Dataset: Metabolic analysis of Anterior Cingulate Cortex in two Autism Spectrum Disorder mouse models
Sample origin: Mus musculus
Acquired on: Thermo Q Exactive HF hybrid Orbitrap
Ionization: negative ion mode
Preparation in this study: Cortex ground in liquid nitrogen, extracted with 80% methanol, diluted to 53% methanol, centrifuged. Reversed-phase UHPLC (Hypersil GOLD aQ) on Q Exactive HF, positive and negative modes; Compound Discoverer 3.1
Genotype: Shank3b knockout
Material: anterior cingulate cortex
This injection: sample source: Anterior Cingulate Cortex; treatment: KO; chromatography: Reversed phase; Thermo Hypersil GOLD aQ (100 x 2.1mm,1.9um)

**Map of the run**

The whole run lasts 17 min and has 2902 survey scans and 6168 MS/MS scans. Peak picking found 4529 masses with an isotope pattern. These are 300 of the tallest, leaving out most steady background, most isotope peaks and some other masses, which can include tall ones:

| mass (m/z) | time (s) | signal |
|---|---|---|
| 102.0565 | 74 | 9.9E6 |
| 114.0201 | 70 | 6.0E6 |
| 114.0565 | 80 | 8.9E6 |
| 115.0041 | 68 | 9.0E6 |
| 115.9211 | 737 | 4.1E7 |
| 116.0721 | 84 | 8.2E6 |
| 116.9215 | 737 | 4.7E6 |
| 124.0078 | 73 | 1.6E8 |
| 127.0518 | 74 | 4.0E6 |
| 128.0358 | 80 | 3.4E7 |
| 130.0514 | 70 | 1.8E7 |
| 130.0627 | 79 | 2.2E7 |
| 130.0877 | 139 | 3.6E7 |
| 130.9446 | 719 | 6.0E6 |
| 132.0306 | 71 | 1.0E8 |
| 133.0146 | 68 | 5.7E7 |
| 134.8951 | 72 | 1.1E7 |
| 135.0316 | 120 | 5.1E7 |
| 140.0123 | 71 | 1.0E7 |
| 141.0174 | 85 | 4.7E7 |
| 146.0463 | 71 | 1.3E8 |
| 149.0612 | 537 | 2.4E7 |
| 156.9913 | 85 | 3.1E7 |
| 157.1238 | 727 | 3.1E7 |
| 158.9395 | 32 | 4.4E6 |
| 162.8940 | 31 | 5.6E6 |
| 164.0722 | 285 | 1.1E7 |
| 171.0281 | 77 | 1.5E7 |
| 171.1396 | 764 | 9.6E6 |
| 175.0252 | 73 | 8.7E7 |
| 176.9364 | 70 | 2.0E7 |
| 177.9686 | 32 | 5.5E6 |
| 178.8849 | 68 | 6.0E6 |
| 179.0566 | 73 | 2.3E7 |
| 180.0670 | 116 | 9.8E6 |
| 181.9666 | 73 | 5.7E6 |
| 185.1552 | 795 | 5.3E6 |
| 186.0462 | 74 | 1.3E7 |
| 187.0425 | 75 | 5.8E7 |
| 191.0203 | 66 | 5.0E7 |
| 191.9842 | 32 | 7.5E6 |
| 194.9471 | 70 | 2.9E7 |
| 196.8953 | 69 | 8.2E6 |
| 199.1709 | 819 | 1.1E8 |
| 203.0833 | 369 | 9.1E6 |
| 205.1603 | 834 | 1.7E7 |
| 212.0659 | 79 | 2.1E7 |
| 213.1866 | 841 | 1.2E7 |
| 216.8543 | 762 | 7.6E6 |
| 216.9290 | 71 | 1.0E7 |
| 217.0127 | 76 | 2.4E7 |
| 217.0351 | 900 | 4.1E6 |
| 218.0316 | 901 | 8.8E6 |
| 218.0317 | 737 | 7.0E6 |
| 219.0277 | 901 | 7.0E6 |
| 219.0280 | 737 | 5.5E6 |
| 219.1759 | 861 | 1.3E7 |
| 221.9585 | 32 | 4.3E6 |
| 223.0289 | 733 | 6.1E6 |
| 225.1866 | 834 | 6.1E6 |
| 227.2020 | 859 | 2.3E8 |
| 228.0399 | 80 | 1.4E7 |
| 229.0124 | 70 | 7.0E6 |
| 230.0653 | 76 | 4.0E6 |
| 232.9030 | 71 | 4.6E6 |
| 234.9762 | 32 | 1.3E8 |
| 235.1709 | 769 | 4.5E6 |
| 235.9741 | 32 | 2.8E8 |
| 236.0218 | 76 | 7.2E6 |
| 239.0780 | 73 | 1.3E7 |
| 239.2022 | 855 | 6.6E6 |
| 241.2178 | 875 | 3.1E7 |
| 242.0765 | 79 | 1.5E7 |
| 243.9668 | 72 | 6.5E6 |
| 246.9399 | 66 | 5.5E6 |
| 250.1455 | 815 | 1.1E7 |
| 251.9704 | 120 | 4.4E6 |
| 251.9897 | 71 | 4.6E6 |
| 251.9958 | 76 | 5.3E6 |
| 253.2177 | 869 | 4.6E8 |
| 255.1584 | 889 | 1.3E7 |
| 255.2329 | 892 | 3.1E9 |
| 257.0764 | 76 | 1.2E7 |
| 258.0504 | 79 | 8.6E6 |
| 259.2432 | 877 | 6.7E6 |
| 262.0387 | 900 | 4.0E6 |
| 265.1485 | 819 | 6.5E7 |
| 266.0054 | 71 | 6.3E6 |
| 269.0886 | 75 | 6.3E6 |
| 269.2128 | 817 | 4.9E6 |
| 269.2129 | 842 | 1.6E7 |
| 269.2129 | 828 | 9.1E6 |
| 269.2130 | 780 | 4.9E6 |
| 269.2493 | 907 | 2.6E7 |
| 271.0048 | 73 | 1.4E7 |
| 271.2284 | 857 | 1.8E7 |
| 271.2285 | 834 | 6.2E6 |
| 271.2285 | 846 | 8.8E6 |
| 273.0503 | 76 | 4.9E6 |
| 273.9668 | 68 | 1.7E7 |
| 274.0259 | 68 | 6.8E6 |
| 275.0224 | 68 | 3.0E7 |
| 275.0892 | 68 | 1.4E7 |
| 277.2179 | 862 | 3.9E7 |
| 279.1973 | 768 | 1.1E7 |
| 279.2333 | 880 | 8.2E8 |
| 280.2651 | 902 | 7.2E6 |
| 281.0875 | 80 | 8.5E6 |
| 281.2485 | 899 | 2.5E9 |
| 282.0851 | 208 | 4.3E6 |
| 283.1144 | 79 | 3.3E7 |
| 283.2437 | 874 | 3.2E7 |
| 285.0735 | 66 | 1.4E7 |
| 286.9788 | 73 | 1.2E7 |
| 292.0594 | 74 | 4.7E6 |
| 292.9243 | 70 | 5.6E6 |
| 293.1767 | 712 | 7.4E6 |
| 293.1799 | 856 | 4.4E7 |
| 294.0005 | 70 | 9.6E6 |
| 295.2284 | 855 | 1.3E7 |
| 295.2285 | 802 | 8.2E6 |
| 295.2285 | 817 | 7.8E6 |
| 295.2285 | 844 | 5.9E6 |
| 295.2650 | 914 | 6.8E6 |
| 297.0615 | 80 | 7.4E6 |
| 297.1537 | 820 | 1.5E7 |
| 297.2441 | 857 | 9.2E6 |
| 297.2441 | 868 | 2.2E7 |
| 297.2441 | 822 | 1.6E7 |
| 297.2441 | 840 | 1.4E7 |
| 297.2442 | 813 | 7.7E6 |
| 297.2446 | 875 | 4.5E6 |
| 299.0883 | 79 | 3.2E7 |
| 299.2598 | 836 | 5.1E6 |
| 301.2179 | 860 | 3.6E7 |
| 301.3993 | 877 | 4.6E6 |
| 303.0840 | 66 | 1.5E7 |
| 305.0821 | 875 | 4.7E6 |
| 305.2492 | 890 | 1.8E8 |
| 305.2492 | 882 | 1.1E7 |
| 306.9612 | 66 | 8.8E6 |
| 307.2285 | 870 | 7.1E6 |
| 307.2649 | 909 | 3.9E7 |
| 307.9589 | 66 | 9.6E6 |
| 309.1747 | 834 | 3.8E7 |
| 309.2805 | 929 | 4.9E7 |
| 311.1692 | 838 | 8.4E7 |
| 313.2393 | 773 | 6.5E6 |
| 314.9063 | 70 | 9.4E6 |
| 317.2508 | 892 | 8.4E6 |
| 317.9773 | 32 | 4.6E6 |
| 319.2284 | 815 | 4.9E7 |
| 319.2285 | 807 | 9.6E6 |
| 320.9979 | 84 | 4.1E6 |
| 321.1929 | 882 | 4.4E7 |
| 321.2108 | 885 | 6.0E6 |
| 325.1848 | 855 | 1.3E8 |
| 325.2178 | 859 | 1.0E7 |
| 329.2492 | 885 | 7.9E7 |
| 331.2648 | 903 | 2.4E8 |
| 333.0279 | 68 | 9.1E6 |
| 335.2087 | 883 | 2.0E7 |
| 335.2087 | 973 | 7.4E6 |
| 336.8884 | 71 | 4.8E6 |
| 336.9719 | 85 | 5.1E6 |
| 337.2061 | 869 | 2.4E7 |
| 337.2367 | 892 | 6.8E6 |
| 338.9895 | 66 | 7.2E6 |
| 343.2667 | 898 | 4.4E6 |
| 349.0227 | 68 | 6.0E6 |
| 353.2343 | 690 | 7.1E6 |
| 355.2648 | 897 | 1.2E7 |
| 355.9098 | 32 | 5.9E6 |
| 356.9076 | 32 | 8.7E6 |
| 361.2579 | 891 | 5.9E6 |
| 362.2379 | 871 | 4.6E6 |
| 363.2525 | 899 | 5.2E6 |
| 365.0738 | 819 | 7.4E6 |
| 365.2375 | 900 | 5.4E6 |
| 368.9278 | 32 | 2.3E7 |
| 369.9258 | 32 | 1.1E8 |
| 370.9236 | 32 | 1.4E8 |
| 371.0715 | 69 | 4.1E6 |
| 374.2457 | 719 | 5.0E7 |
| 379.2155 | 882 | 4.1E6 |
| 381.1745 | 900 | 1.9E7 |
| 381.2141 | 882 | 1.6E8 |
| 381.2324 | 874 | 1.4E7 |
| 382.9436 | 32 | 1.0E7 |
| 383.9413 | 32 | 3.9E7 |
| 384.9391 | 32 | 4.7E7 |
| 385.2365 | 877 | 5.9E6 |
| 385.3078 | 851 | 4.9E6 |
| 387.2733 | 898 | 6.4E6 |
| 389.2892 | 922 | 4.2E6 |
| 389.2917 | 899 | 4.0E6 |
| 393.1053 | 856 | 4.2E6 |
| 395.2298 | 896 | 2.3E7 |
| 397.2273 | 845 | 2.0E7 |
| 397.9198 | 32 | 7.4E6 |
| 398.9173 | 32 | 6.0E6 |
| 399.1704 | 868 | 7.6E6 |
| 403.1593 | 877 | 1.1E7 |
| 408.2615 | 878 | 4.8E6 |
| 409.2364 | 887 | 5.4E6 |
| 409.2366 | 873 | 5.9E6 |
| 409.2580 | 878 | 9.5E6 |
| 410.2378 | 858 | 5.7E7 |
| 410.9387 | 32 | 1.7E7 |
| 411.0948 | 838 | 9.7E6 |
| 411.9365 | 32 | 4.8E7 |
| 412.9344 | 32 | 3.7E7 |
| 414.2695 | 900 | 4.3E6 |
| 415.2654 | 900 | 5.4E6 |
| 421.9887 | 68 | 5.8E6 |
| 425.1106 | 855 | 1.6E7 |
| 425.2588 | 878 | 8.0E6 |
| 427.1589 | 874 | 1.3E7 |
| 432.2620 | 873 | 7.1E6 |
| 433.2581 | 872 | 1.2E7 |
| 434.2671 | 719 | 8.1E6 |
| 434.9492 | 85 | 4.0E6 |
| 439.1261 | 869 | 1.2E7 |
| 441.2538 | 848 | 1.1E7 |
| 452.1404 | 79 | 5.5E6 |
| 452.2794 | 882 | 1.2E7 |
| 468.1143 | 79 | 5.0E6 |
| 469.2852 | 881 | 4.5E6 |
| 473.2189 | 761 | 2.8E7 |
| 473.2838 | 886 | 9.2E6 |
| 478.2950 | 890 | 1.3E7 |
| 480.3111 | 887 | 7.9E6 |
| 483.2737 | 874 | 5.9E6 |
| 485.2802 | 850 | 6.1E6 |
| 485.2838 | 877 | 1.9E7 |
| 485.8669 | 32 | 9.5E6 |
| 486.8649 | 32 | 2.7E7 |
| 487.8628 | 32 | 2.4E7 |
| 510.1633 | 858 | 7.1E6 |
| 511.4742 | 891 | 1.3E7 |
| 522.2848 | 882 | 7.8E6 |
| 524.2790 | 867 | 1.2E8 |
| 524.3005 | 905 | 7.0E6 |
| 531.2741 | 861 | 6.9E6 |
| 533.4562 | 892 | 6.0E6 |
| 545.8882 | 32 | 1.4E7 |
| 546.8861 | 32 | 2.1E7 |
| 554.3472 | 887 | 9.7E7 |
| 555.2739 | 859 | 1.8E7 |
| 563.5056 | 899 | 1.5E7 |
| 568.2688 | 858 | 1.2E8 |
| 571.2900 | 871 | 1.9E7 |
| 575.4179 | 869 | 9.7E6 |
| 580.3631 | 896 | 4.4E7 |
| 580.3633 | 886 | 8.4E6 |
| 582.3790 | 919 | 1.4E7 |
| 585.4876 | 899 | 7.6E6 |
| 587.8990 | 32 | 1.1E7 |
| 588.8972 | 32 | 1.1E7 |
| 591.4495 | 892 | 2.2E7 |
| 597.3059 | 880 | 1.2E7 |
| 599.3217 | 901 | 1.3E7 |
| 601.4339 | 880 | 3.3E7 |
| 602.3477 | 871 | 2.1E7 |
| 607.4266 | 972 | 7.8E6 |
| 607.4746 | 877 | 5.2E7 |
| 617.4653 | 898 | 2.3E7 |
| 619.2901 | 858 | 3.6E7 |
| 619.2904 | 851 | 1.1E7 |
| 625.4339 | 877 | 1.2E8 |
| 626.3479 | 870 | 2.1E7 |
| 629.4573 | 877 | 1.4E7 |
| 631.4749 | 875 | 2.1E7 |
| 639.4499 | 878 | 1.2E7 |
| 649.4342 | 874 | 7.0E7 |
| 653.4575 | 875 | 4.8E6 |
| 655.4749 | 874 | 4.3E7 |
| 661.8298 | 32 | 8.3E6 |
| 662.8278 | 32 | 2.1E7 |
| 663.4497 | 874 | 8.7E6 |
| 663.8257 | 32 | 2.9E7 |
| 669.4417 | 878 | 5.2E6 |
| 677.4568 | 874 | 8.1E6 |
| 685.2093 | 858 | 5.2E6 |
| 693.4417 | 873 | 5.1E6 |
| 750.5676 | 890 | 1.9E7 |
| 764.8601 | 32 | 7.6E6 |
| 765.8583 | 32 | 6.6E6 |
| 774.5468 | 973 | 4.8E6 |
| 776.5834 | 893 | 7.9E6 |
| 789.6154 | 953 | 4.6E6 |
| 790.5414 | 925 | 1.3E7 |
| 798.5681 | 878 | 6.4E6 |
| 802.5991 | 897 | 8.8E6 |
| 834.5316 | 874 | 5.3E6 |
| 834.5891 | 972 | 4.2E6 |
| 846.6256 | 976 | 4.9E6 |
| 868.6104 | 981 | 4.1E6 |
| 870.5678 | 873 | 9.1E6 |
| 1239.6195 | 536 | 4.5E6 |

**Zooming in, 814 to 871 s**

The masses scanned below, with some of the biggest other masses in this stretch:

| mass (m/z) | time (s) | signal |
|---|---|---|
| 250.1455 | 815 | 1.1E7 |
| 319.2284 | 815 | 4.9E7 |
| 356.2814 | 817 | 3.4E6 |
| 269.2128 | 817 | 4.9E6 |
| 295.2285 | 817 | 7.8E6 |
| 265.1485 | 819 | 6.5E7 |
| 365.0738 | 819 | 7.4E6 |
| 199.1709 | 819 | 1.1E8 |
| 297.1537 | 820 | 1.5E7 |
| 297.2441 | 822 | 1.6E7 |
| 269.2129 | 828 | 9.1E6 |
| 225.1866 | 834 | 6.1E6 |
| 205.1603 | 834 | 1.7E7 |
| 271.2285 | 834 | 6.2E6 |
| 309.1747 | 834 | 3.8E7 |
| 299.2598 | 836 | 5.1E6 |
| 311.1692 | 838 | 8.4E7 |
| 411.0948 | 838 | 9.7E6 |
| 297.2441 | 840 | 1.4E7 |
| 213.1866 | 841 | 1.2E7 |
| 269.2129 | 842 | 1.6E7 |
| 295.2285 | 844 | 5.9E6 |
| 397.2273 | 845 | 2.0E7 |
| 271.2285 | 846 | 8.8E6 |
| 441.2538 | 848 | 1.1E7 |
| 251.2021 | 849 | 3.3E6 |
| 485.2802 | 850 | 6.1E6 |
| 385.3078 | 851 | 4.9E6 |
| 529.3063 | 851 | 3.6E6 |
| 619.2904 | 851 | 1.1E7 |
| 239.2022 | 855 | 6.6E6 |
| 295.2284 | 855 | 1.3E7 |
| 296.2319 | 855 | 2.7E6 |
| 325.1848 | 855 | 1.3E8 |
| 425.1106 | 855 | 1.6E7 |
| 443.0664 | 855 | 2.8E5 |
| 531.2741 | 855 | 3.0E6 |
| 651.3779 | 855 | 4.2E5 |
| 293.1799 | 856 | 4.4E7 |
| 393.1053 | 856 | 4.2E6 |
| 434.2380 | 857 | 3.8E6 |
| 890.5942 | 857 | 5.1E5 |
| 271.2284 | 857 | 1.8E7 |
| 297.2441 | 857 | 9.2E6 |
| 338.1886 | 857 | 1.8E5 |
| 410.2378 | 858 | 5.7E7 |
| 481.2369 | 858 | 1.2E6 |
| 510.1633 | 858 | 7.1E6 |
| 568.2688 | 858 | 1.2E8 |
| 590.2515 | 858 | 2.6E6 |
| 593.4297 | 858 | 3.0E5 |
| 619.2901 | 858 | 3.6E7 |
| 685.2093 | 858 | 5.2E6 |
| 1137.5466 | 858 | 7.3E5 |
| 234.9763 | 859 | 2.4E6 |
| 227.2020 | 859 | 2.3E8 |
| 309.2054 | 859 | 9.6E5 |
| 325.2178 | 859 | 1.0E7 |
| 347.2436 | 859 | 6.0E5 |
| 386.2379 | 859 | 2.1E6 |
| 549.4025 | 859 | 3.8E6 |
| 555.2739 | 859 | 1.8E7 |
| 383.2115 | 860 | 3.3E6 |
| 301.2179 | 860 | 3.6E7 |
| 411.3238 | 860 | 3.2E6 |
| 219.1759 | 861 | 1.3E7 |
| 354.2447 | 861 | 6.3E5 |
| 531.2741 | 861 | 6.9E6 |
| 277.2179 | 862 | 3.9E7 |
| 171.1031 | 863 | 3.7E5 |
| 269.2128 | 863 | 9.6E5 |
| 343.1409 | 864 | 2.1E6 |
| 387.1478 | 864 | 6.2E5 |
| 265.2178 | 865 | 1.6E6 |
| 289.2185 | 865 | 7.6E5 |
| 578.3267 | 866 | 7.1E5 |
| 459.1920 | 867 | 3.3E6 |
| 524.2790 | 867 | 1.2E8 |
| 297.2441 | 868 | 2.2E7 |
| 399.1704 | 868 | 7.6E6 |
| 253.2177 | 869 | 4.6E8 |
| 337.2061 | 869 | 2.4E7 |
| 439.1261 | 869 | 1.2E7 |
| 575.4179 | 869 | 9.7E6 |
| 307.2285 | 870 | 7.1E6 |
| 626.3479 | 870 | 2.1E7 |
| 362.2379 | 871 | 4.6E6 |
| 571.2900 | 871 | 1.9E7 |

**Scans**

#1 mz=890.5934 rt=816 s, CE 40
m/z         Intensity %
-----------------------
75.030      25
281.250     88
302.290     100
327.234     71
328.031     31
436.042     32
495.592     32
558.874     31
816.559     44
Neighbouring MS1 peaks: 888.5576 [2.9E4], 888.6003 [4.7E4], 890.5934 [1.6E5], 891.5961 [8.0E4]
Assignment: Fragments are those of a phosphatidylcholine. Mass fits PC 18:1_22:6, C48H82NO8P, as [M+CH3COO]-. Double-bond positions are not determined.
Annotated peaks:
  m/z 816.559 C47H79NO8P- (C3H6O2 lost)
  m/z 327.234 C22H31O2-
  m/z 281.250 C18H33O2-

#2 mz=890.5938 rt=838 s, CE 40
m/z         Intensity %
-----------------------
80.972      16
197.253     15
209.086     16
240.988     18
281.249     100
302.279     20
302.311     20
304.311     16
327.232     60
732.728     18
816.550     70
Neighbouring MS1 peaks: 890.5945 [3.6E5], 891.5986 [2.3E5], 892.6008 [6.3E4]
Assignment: Likely formula C48H82NO8P ([M+CH3COO]-, ion C50H85NO10P-). Confidence 0.95. Class: Glycerophospholipids.
Annotated peaks:
  m/z 327.232 C15H36O5P-
  m/z 281.249 C18H33O2-
  m/z 209.086 C14H11NO-•

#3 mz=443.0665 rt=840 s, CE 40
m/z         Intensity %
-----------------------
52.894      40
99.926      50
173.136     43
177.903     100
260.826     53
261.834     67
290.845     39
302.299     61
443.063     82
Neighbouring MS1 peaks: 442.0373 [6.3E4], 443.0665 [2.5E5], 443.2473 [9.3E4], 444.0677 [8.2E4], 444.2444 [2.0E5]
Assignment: Reads as inorganic or metal-containing ion. Confidence 0.65.

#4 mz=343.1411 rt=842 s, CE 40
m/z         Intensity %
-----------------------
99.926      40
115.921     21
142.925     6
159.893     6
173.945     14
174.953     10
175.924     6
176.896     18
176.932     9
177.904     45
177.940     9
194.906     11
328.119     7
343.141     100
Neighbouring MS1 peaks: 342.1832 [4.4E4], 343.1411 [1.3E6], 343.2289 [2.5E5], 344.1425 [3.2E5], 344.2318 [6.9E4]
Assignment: Reads as metal adduct ion. Confidence 0.76.

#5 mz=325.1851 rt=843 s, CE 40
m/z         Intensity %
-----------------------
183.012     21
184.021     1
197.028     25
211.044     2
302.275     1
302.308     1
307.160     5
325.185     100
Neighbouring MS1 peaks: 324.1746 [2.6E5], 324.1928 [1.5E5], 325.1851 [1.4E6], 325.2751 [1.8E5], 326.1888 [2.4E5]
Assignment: Tentatively 4-dodecan-6-ylbenzenesulfonic acid, CCCCCCC(CCCCC)c1ccc(S(=O)(=O)O)cc1 or a related isomer (C18H30O3S, [M-H]-). Confidence 0.52.
Annotated peaks:
  m/z 325.185 C18H29O3S- (precursor)
  m/z 211.044 C10H11O3S-
  m/z 197.028 C9H9O3S-
  m/z 183.012 C8H7O3S-

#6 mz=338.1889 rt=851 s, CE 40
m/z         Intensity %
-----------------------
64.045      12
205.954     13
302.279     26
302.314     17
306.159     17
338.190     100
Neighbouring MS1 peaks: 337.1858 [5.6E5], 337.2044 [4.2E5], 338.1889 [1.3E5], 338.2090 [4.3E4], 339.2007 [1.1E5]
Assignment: Tentative composition C20H24N3O2-. This scan alone may not settle the call.

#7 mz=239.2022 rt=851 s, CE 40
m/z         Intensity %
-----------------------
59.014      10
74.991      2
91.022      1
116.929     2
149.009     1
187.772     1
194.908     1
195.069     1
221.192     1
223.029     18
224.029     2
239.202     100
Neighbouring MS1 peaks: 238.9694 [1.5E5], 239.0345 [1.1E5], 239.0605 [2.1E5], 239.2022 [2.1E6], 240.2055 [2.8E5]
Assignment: Likely formula C15H28O2 ([M-H]-, ion C15H27O2-).

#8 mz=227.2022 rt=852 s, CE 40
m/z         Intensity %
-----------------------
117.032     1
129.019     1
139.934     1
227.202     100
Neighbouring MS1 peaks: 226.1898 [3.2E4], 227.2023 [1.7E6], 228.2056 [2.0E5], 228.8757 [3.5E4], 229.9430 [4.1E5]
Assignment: The ion is C14H27O2-.

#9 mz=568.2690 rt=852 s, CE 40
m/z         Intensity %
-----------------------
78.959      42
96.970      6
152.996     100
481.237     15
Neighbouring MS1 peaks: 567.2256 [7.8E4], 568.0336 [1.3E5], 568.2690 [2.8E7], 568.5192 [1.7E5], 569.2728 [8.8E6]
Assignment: Likely the lipid LPS 22:6 (C28H44NO9P, [M-H]-). Confidence 0.87.
Annotated peaks:
  m/z 481.237 C25H38O7P- (C3H5NO2 lost)
  m/z 152.996 C3H6O5P-
  m/z 96.970 H2O4P-
  m/z 78.959 O3P-

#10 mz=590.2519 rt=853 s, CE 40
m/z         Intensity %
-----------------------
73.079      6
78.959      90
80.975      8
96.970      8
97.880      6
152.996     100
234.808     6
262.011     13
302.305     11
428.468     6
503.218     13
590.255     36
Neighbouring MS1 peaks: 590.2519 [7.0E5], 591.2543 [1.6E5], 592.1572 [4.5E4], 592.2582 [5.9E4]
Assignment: Appears at about the same time as scan 9, and the two masses fit one molecule, C28H44NO9P, as [M-H]- there and [M+Na-2H]- here. A weak lead: LPS 22:6, C28H44NO9P, [M+Na-2H]-. Another ion of the same compound would help confirm this. Confidence 0.51.
Annotated peaks:
  m/z 590.255 C28H42NNaO9P- (precursor)
  m/z 503.218 C25H37NaO7P- (C3H5NO2 lost)
  m/z 262.011 C6H10NNaO7P-
  m/z 96.970 H2O4P-
  m/z 80.975 H2O3P-
  m/z 78.959 O3P-

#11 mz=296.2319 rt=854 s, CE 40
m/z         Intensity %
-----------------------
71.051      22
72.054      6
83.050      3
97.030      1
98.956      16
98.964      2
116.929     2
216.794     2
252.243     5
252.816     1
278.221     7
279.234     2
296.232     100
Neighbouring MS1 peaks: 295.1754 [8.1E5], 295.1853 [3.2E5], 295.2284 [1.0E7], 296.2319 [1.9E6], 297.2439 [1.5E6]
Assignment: The ion is C18H31O3-. What was isolated is the M+1 isotope of that ion.

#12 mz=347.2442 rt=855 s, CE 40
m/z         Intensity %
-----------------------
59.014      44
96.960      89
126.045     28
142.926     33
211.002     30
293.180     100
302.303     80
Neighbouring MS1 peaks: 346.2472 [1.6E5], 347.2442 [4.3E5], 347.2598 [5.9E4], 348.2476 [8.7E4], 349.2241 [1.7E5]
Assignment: Tentative composition C18H35O6-. Another ion of the same compound would help confirm this. Some main peaks are unassigned, so the spectrum may be mixed.

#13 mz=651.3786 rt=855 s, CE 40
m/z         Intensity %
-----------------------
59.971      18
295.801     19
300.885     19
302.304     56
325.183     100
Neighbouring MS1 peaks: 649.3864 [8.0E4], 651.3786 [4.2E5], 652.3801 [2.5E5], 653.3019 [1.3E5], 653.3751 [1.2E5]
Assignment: This mass peaks at the same time as that of scan 5, and together they fit one molecule, C18H30O3S, as [M-H]- there and [2M-H]- here. That would make the ion C36H59O6S2-.

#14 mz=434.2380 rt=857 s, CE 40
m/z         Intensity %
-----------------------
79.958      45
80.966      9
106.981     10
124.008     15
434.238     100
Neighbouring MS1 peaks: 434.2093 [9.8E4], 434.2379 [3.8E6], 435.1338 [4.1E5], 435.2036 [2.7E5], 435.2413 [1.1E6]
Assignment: A weak lead: FA 22:6 amide of taurine, C24H37NO4S, [M-H]-. Confidence 0.78.
Annotated peaks:
  m/z 434.238 C24H36NO4S- (precursor)
  m/z 124.008 C2H6NO3S-
  m/z 106.981 C2H3O3S-
  m/z 80.966 HO3S-

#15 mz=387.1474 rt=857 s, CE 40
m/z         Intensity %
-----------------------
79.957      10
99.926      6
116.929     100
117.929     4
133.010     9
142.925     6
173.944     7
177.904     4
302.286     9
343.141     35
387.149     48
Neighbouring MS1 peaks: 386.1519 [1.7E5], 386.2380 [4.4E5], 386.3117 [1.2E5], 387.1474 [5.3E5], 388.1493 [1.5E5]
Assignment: Reads as iron adduct ion (FeC17H31O6-). Confidence 0.52.

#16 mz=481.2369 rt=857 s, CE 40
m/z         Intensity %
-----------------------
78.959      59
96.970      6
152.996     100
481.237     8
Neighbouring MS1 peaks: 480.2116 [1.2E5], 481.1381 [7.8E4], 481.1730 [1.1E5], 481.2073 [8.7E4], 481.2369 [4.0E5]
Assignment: Appears at about the same time as scan 9, whose fragments include this mass, so it may be a piece broken off in the ion source. Without that clue: Likely formula C25H39O7P ([M-H]-, ion C25H38O7P-). Confidence 0.95.
Annotated peaks:
  m/z 481.237 C25H38O7P- (precursor)
  m/z 152.996 C3H6O5P-
  m/z 96.970 H2O4P-
  m/z 78.959 O3P-

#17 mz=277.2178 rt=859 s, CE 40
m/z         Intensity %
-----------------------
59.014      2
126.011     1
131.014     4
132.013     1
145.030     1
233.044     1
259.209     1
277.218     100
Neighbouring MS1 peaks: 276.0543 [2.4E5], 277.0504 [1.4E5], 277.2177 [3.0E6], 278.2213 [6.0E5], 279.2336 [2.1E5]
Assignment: Tentative composition C18H29O2-.

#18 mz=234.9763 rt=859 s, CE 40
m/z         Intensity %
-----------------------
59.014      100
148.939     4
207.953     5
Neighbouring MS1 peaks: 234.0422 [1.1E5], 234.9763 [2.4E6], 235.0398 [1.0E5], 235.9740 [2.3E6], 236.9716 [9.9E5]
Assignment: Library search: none. Ranked ion formulas (unconfirmed): C6H4ClN2O6-, score 0.11.

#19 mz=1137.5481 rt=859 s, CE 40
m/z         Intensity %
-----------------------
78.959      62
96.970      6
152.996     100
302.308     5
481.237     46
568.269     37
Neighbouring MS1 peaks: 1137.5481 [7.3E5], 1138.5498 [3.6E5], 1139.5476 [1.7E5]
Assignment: Elutes with scan 9, and together they fit one molecule, C28H44NO9P, as [M-H]- there and [2M-H]- here. The ion is then C56H87N2O18P2-.
Annotated peaks:
  m/z 302.308 C18H40NO2-
  m/z 152.996 C3H6O5P-
  m/z 96.970 H2O4P-
  m/z 78.959 O3P-

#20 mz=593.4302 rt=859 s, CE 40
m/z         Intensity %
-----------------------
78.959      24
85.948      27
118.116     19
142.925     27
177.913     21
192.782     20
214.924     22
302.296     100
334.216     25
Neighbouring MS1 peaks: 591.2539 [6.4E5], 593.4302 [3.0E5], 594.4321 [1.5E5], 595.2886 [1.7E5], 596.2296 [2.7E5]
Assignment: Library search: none. Ranked ion formulas (unconfirmed): C30H62N2O7P-, score 0.09.

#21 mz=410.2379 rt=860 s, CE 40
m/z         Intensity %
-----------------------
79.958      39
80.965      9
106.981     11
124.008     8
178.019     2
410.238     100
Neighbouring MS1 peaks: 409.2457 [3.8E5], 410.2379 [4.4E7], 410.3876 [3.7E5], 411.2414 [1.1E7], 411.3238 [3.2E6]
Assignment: A weak lead: FA 20:4 amide of taurine, C22H37NO4S, [M-H]-. Confidence 0.51.
Annotated peaks:
  m/z 410.238 C22H36NO4S- (precursor)
  m/z 178.019 C5H8NO4S-
  m/z 124.008 C2H6NO3S-
  m/z 106.981 C2H3O3S-
  m/z 80.965 HO3S-

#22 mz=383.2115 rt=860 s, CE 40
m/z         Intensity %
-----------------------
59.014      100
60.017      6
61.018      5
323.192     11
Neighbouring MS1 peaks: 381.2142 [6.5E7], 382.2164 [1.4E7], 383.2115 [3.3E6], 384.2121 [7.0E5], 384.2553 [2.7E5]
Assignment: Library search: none. Ranked ion formulas (unconfirmed): C17H35O7S-, score 0.81. Under C17H35O7S-: fragment formulas: 323.192 C15H31O5S-, 59.014 C2H3O2-.

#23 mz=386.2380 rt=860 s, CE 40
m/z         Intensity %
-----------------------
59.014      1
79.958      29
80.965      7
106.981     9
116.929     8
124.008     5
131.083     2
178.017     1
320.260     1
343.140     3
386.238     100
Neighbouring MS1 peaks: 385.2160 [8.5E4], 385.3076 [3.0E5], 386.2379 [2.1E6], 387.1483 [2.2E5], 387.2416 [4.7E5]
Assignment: A weak lead: FA 18:2 amide of taurine, C20H37NO4S, [M-H]-. Confidence 0.55.
Annotated peaks:
  m/z 386.238 C20H36NO4S- (precursor)
  m/z 320.260 C20H34NO2- (H2O2S lost)
  m/z 124.008 C2H6NO3S-
  m/z 106.981 C2H3O3S-
  m/z 80.965 HO3S-
  m/z 59.014 C2H3O2-

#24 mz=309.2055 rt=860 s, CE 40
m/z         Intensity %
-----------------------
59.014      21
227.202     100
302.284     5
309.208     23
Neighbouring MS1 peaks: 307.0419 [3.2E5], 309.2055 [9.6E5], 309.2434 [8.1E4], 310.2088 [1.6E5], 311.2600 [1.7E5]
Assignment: Likely formula C15H30O2 ([M-H+HCOONa]-, ion C16H30NaO4-). Another ion of the same compound would help confirm this. Confidence 0.90.
Annotated peaks:
  m/z 309.208 C16H30NaO4- (precursor)
  m/z 227.202 C14H27O2- (C2H3NaO2 lost)
  m/z 59.014 C2H3O2-

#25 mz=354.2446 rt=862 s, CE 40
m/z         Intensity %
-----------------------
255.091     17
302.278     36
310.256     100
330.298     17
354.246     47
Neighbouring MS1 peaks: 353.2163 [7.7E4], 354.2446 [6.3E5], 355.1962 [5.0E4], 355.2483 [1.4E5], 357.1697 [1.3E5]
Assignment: Tentative composition C23H32NO2-. Confidence 0.59.
Annotated peaks:
  m/z 354.246 C23H32NO2- (precursor)
  m/z 310.256 C22H32N- (CO2 lost)

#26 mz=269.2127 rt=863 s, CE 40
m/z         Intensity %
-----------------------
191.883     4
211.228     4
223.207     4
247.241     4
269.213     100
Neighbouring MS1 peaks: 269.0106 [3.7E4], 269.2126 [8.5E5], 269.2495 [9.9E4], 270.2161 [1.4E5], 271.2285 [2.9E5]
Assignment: The ion is C16H29O3-.

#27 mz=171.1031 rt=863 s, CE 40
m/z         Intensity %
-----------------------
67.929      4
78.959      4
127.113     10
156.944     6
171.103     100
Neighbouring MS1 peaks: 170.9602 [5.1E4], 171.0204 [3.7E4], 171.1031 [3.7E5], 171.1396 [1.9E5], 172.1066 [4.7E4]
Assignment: The ion is C9H15O3-.

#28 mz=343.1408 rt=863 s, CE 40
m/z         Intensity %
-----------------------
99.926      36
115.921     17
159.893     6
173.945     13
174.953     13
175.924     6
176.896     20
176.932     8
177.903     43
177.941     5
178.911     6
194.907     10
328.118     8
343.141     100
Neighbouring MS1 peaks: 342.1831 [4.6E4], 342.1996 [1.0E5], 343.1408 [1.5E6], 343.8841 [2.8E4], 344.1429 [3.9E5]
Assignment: Reads as metal adduct ion. Confidence 0.76.

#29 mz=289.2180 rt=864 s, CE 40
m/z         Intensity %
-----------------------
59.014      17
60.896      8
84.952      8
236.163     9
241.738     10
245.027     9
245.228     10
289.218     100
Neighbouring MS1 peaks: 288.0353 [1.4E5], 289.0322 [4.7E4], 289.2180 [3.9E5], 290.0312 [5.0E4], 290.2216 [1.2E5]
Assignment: Tentative composition C19H29O2-.

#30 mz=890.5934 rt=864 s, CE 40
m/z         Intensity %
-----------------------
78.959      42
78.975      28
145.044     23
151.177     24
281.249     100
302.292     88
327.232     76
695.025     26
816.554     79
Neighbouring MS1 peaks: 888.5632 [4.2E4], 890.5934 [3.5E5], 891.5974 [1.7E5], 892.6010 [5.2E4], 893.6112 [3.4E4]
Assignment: [M+CH3COO]- of PC 18:1_22:6, C48H82NO8P (rule-based lipid annotation). Double-bond positions are not determined.
Annotated peaks:
  m/z 327.232 C15H36O5P-
  m/z 281.249 C18H33O2-
  m/z 78.959 O3P-

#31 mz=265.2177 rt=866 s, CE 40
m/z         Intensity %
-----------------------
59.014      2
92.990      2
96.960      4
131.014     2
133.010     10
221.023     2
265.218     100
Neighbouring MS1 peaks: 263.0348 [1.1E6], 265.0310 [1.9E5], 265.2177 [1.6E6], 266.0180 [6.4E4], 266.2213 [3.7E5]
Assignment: The ion is C17H29O2-. Possibly formed in the source.

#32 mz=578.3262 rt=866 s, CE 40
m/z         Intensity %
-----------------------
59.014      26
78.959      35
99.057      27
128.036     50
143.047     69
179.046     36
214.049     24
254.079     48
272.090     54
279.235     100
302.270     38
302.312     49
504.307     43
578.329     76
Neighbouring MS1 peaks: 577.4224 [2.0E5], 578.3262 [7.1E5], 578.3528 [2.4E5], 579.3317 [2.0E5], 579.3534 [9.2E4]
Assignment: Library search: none. No confident formula.

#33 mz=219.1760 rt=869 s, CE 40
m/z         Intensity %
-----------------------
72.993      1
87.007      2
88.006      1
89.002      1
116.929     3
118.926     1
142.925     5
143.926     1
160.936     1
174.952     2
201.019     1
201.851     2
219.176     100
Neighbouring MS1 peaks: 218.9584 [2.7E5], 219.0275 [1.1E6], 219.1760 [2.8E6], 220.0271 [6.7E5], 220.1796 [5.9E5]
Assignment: The ion is C15H23O-.

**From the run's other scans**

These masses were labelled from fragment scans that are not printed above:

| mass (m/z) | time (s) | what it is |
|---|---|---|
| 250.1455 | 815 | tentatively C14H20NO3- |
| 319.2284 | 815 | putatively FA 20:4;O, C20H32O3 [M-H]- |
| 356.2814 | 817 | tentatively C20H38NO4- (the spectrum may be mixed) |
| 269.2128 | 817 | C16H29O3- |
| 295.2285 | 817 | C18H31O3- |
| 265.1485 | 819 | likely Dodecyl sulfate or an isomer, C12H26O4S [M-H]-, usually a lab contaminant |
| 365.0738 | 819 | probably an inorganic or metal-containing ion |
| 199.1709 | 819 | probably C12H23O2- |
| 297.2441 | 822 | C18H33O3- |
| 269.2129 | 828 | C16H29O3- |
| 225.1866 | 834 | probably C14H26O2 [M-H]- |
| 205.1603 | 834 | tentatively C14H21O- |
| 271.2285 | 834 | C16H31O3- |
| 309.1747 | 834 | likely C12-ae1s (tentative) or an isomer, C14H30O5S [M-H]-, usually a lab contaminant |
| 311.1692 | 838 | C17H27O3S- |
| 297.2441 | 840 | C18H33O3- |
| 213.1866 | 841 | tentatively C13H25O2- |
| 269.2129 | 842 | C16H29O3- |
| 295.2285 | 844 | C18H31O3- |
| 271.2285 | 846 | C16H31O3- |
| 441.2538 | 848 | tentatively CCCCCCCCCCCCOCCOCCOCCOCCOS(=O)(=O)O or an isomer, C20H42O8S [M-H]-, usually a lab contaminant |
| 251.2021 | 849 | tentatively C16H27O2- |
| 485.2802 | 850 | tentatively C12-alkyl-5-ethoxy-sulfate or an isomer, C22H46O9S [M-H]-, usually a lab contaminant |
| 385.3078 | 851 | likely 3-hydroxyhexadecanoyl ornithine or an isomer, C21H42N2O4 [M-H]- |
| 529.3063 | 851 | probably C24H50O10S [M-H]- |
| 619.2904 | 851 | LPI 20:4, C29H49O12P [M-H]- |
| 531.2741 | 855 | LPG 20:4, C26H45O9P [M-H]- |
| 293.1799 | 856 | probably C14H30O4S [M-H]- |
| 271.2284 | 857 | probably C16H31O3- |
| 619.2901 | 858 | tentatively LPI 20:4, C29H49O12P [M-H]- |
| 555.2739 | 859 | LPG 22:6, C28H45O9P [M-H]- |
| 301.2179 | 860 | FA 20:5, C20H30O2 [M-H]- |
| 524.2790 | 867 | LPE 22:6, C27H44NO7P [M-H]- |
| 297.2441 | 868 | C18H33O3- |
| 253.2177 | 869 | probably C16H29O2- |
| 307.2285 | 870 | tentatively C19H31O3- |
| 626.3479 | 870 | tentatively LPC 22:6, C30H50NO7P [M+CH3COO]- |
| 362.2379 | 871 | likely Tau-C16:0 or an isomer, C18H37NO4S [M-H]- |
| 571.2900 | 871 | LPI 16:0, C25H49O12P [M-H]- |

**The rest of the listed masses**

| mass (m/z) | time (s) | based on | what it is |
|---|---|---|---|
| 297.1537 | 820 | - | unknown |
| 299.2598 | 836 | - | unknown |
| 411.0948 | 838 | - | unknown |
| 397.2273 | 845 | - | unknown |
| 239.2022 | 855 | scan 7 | probably C15H28O2 [M-H]- |
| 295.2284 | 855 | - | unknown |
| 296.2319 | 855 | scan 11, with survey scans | probably an isotope peak of 295.2284 |
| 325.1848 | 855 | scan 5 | tentatively 4-dodecan-6-ylbenzenesulfonic acid or an isomer, C18H30O3S [M-H]-, usually a lab contaminant |
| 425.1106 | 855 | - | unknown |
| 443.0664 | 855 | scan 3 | probably an inorganic or metal-containing ion |
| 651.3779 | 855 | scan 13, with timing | probably [2M-H]- of the molecule that gives 325.1848 (tentatively 4-dodecan-6-ylbenzenesulfonic acid or an isomer), usually a lab contaminant |
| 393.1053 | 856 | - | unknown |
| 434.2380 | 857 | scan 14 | tentatively FA 22:6 amide of taurine, C24H37NO4S [M-H]- |
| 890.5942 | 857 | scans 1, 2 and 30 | PC 18:1_22:6, C48H82NO8P [M+CH3COO]- |
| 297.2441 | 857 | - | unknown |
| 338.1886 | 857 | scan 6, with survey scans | probably an isotope peak of 337.1861, and not the ion that its scan alone suggests |
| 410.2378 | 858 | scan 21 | tentatively FA 20:4 amide of taurine, C22H37NO4S [M-H]- |
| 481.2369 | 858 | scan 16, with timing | C25H38O7P-, probably an in-source fragment of the molecule that gives 568.2688 (likely LPS 22:6) |
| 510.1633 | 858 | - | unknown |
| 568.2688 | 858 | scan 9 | likely LPS 22:6, C28H44NO9P [M-H]- |
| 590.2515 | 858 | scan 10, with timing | probably [M+Na-2H]- of the molecule that gives 568.2688 (likely LPS 22:6) |
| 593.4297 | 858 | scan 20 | unknown |
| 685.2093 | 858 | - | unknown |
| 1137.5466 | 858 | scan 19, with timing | probably [2M-H]- of the molecule that gives 568.2688 (likely LPS 22:6) |
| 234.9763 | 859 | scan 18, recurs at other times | unknown (perhaps background, or a peak's tail) |
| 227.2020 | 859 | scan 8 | probably C14H27O2- |
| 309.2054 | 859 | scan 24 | probably C15H30O2 [M-H+HCOONa]- |
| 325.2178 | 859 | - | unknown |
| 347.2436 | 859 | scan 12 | tentatively C18H35O6- (the spectrum may be mixed) |
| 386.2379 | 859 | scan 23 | tentatively FA 18:2 amide of taurine, C20H37NO4S [M-H]- |
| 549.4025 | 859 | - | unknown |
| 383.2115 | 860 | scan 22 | unknown |
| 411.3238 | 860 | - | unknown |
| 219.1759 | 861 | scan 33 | probably C15H23O- |
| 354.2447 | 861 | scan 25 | tentatively C23H32NO2- |
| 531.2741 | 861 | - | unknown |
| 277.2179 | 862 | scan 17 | tentatively C18H29O2- |
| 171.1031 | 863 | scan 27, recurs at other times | probably C9H15O3- (perhaps background, or a peak's tail) |
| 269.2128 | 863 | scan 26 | probably C16H29O3- |
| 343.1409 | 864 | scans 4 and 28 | probably a metal adduct ion |
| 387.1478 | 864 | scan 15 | probably an iron adduct ion |
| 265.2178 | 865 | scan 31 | probably C17H29O2- |
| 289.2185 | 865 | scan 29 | tentatively C19H29O2- |
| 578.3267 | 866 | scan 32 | unknown |
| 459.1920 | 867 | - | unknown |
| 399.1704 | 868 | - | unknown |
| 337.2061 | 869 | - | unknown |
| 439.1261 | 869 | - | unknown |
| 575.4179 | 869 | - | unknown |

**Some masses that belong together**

- At 855 s, 2 masses probably come from one molecule, tentatively 4-dodecan-6-ylbenzenesulfonic acid or an isomer (C18H30O3S), usually a lab contaminant: 325.1848 [M-H]- and 651.3779 [2M-H]-.
- At 858 s, 4 masses probably come from one molecule, likely LPS 22:6 (C28H44NO9P): 568.2688 [M-H]-, 590.2515 [M+Na-2H]-, 1137.5466 [2M-H]- and 481.2369 fragment.